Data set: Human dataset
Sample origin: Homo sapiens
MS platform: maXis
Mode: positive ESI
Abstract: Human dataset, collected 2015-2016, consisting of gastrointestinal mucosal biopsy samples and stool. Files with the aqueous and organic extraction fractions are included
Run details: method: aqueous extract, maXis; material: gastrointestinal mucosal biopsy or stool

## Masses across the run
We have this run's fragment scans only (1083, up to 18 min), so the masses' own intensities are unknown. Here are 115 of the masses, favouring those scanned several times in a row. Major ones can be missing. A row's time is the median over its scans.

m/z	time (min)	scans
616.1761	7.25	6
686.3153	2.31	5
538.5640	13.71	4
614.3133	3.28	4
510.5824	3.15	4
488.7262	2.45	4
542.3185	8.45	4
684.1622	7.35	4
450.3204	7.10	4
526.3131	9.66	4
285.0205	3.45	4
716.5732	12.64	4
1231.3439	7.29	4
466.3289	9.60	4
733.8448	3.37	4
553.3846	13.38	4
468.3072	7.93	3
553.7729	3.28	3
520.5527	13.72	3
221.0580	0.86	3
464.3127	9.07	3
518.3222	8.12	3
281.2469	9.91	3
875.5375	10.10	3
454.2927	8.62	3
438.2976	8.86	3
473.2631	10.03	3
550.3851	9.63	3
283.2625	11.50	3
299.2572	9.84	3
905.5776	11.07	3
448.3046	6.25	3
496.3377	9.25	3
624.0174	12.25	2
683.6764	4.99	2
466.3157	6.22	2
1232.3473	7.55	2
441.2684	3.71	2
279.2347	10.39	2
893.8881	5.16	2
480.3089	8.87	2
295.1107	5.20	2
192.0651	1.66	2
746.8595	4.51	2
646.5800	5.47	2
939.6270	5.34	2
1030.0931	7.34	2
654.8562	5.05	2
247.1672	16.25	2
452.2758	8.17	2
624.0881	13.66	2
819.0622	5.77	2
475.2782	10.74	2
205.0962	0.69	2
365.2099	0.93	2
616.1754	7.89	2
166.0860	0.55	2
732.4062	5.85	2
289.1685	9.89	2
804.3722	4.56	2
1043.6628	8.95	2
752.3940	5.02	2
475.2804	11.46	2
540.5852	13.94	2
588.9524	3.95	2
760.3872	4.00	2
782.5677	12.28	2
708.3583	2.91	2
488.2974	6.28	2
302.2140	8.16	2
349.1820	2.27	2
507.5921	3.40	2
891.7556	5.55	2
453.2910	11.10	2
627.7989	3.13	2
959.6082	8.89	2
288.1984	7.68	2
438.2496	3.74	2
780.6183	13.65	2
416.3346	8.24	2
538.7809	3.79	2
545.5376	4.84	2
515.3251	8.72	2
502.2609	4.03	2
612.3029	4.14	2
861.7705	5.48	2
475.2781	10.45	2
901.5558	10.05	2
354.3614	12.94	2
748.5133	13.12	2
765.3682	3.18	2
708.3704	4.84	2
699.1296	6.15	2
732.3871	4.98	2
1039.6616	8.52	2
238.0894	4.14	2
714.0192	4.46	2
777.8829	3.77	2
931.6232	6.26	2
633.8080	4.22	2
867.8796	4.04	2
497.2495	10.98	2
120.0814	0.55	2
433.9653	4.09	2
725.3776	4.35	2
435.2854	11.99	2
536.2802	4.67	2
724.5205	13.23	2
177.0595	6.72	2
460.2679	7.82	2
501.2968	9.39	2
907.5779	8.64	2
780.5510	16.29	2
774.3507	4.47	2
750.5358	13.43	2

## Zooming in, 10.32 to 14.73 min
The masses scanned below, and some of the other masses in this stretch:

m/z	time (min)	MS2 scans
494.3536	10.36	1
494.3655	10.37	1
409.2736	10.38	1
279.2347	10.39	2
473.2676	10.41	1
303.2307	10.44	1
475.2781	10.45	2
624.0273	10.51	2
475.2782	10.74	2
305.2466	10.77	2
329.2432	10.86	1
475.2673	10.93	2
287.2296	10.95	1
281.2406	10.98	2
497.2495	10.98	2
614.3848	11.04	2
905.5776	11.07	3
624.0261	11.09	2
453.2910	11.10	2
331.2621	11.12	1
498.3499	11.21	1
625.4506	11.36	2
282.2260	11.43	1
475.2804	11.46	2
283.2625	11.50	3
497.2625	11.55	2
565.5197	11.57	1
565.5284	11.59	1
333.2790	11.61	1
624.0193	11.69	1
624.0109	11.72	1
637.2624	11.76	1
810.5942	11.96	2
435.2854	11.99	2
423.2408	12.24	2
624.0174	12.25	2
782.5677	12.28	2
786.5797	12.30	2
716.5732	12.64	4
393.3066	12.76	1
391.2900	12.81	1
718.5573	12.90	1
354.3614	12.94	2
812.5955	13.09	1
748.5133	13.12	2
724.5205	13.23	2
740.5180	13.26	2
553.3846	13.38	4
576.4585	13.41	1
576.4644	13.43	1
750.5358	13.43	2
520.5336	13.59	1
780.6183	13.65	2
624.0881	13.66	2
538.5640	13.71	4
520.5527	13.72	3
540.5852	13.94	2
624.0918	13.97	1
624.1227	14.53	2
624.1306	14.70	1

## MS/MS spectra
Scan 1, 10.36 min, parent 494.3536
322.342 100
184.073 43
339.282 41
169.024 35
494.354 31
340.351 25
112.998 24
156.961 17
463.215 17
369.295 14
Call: Tentative composition C25H53NO6P+. This scan alone may not settle the call.

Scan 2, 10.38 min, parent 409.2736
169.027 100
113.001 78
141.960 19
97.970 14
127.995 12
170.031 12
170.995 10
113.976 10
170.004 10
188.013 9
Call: No confident formula. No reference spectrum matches.

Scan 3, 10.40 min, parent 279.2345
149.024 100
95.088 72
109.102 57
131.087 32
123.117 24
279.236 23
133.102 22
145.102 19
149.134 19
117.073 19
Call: Low-mass fragments fit 109.102 C8H13+. No confident formula. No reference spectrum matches.

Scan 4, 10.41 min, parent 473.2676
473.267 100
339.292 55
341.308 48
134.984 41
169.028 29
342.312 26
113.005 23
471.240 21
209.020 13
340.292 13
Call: Tentative composition C22H43NaO7P+. This scan alone may not settle the call.

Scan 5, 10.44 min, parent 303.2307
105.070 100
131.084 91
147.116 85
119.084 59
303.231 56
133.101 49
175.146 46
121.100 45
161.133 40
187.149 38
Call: Composition C20H31O2+; not identified further.
Peak assignments:
- 105.070 = C8H9+
- 119.084 = C9H11+
- 121.100 = C9H13+
- 131.084 = C10H11+
- 133.101 = C10H13+
- 147.116 = C11H15+
- 161.133 = C12H17+
- 175.146 = C13H19+
- 187.149 = C14H19+
- 303.231 = C20H31O2+ precursor

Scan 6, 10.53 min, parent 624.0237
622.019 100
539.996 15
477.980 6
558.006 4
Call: Reads as inorganic or metal-containing ion. This scan alone may not settle the call.

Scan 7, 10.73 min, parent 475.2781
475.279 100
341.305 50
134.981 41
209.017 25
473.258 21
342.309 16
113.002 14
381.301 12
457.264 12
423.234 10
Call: [M+Na]+ of C22H45O7P; a weak lead is CCCCCCCCCCCCCCCCCC(=O)OCC(O)COP(=O)(O)OC or something close to it.
Peak assignments:
- 134.981 = CH5NaO4P+
- 209.017 = C4H11NaO6P+
- 341.305 = C21H41O3+
- 457.264 = C22H43NaO6P+
- 475.279 = C22H45NaO7P+ precursor

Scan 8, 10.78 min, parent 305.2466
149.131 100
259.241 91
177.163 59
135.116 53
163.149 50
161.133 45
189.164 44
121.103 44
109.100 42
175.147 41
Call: Composition C20H33O2+; not identified further.
Peak assignments:
- 109.100 = C8H13+
- 135.116 = C10H15+
- 149.131 = C11H17+
- 161.133 = C12H17+
- 163.149 = C12H19+
- 175.147 = C13H19+
- 177.163 = C13H21+
- 189.164 = C14H21+
- 259.241 = C19H31+

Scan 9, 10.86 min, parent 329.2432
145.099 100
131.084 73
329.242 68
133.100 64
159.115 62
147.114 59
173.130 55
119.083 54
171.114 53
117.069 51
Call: Best formula C20H34O2 as [M+Na]+; not identified further.

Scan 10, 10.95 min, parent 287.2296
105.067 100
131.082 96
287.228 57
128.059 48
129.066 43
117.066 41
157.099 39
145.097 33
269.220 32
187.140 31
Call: Losses from the precursor: H2O to 269.220. Candidate ion formulas, none certain: C15H31N2O3+, score 0.62. If right, neutral C15H30N2O3, [M+H]+. Under C15H31N2O3+: peaks explained: 269.220 C15H29N2O2+, 145.097 C6H13N2O2+, 131.082 C5H11N2O2+, 129.066 C5H9N2O2+, 117.066 C4H9N2O2+, 105.067 C3H9N2O2+. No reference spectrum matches.

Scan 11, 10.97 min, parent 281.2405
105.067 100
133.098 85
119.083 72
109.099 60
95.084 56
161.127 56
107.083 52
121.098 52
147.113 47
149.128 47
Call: No confident formula. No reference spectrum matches.

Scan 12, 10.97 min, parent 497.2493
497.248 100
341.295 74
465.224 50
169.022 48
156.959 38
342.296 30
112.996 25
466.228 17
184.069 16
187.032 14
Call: Losses from the precursor: CH4O to 465.224. Candidate ion formulas, none certain: C25H41N2O4S2+, score 0.09. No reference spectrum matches.

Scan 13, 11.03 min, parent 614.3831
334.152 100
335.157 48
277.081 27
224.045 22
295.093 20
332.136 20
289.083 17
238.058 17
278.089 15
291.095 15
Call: Candidate ion formulas, none certain: C32H57NO8P+, score 0.09. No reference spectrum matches.

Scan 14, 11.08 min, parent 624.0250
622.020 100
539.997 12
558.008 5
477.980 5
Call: Reads as inorganic or metal-containing ion. This scan alone may not settle the call.

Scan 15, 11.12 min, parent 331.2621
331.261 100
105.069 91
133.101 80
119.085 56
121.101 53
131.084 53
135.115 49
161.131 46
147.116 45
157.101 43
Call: Composition C22H35O2+; not identified further.
Peak assignments:
- 105.069 = C8H9+
- 119.085 = C9H11+
- 121.101 = C9H13+
- 131.084 = C10H11+
- 133.101 = C10H13+
- 135.115 = C10H15+
- 147.116 = C11H15+
- 157.101 = C12H13+
- 161.131 = C12H17+
- 331.261 = C22H35O2+ precursor

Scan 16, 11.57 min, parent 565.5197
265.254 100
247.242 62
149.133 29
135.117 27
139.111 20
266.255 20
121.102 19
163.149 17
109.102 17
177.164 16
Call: Composition C36H69O4+; not identified further.
Peak assignments:
- 109.102 = C8H13+
- 121.102 = C9H13+
- 135.117 = C10H15+
- 139.111 = C9H15O+
- 149.133 = C11H17+
- 163.149 = C12H19+
- 177.164 = C13H21+
- 247.242 = C18H31+
- 265.254 = C18H33O+

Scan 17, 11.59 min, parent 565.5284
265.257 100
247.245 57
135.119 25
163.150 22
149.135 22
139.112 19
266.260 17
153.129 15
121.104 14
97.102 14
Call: Low-mass fragments fit 97.102 C7H13+. No confident formula. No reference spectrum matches.

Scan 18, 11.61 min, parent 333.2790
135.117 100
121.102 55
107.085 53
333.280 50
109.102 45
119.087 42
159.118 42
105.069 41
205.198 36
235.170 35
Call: Composition C22H37O2+; not identified further.
Peak assignments:
- 105.069 = C8H9+
- 107.085 = C8H11+
- 109.102 = C8H13+
- 119.087 = C9H11+
- 121.102 = C9H13+
- 135.117 = C10H15+
- 159.118 = C12H15+
- 235.170 = C15H23O2+
- 333.280 = C22H37O2+ precursor

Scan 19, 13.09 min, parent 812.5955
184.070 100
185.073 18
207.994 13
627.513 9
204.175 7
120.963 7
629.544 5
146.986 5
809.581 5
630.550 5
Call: Tentative composition C49H83NO6P+. Much of the strong signal is not assigned to this ion.

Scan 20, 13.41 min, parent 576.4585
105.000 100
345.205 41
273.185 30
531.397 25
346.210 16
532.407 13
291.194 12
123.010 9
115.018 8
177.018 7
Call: Ion C32H66NO5S+, likely [M+NH4]+ of C32H62O5S; structure open.
Peak assignments:
- 105.000 = C3H5O2S+
- 123.010 = C3H7O3S+
- 273.185 = C18H25O2+
- 291.194 = C18H27O3+
- 532.407 = C29H58NO5S+

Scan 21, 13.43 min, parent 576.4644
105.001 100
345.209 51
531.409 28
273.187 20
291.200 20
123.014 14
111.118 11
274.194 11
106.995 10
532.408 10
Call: Ion C32H66NO5S+, likely [M+NH4]+ of C32H62O5S; structure open.
Peak assignments:
- 105.001 = C3H5O2S+
- 111.118 = C8H15+
- 291.200 = C15H31O3S+
- 531.409 = C30H59O5S+
- 532.408 = C29H58NO5S+

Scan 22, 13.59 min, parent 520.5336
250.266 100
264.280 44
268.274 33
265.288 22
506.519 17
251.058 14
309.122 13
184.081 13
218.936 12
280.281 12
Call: No confident formula. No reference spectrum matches.

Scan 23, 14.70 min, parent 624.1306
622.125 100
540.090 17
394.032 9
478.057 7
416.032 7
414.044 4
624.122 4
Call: Candidate ion formulas, none certain: C27H30NO14S+, score 0.09. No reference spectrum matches.

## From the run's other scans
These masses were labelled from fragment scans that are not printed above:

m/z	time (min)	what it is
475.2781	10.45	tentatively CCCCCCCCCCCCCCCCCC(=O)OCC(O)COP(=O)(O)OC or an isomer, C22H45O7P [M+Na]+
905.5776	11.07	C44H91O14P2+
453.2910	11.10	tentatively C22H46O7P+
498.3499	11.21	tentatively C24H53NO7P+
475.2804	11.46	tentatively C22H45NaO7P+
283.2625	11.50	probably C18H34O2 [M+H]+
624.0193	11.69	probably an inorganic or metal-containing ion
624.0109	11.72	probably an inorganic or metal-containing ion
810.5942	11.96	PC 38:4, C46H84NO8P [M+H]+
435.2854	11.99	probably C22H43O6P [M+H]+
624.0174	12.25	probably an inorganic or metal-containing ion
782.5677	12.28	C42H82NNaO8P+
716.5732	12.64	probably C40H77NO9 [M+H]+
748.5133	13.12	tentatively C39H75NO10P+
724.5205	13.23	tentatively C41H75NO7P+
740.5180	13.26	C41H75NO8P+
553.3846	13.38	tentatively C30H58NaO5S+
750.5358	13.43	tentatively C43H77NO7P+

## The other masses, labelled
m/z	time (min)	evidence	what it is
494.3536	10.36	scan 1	tentatively C25H53NO6P+
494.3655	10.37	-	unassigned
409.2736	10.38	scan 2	unassigned
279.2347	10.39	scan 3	unassigned
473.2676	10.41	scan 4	tentatively C22H43NaO7P+
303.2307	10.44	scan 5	C20H31O2+
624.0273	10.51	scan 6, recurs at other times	probably an inorganic or metal-containing ion (perhaps background, or a peak's tail)
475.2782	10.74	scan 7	tentatively CCCCCCCCCCCCCCCCCC(=O)OCC(O)COP(=O)(O)OC or an isomer, C22H45O7P [M+Na]+
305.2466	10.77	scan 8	C20H33O2+
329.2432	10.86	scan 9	probably C20H34O2 [M+Na]+
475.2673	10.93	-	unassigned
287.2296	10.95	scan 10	unassigned
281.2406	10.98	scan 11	unassigned
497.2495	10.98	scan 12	unassigned
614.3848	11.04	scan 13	unassigned
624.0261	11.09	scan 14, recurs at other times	probably an inorganic or metal-containing ion (perhaps background, or a peak's tail)
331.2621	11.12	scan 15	C22H35O2+
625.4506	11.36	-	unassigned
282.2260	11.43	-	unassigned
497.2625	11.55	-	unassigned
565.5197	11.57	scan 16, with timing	probably [2M+H]+ of the molecule that gives 283.2625 (C18H34O2)
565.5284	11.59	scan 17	unassigned
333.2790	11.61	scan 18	C22H37O2+
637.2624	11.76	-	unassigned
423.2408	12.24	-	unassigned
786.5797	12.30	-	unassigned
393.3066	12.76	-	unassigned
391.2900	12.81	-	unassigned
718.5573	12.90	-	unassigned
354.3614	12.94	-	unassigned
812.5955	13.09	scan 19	tentatively C49H83NO6P+ (the spectrum may be mixed)
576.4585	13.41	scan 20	probably C32H62O5S [M+NH4]+
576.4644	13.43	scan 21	probably C32H62O5S [M+NH4]+
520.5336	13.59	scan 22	unassigned
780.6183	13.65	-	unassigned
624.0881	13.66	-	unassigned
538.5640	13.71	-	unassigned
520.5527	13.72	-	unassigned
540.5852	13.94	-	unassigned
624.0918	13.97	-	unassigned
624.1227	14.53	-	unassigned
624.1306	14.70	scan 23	unassigned

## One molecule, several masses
- At 11.50 min, 2 masses probably come from one molecule, C18H34O2: 283.2625 [M+H]+ and 565.5197 [2M+H]+.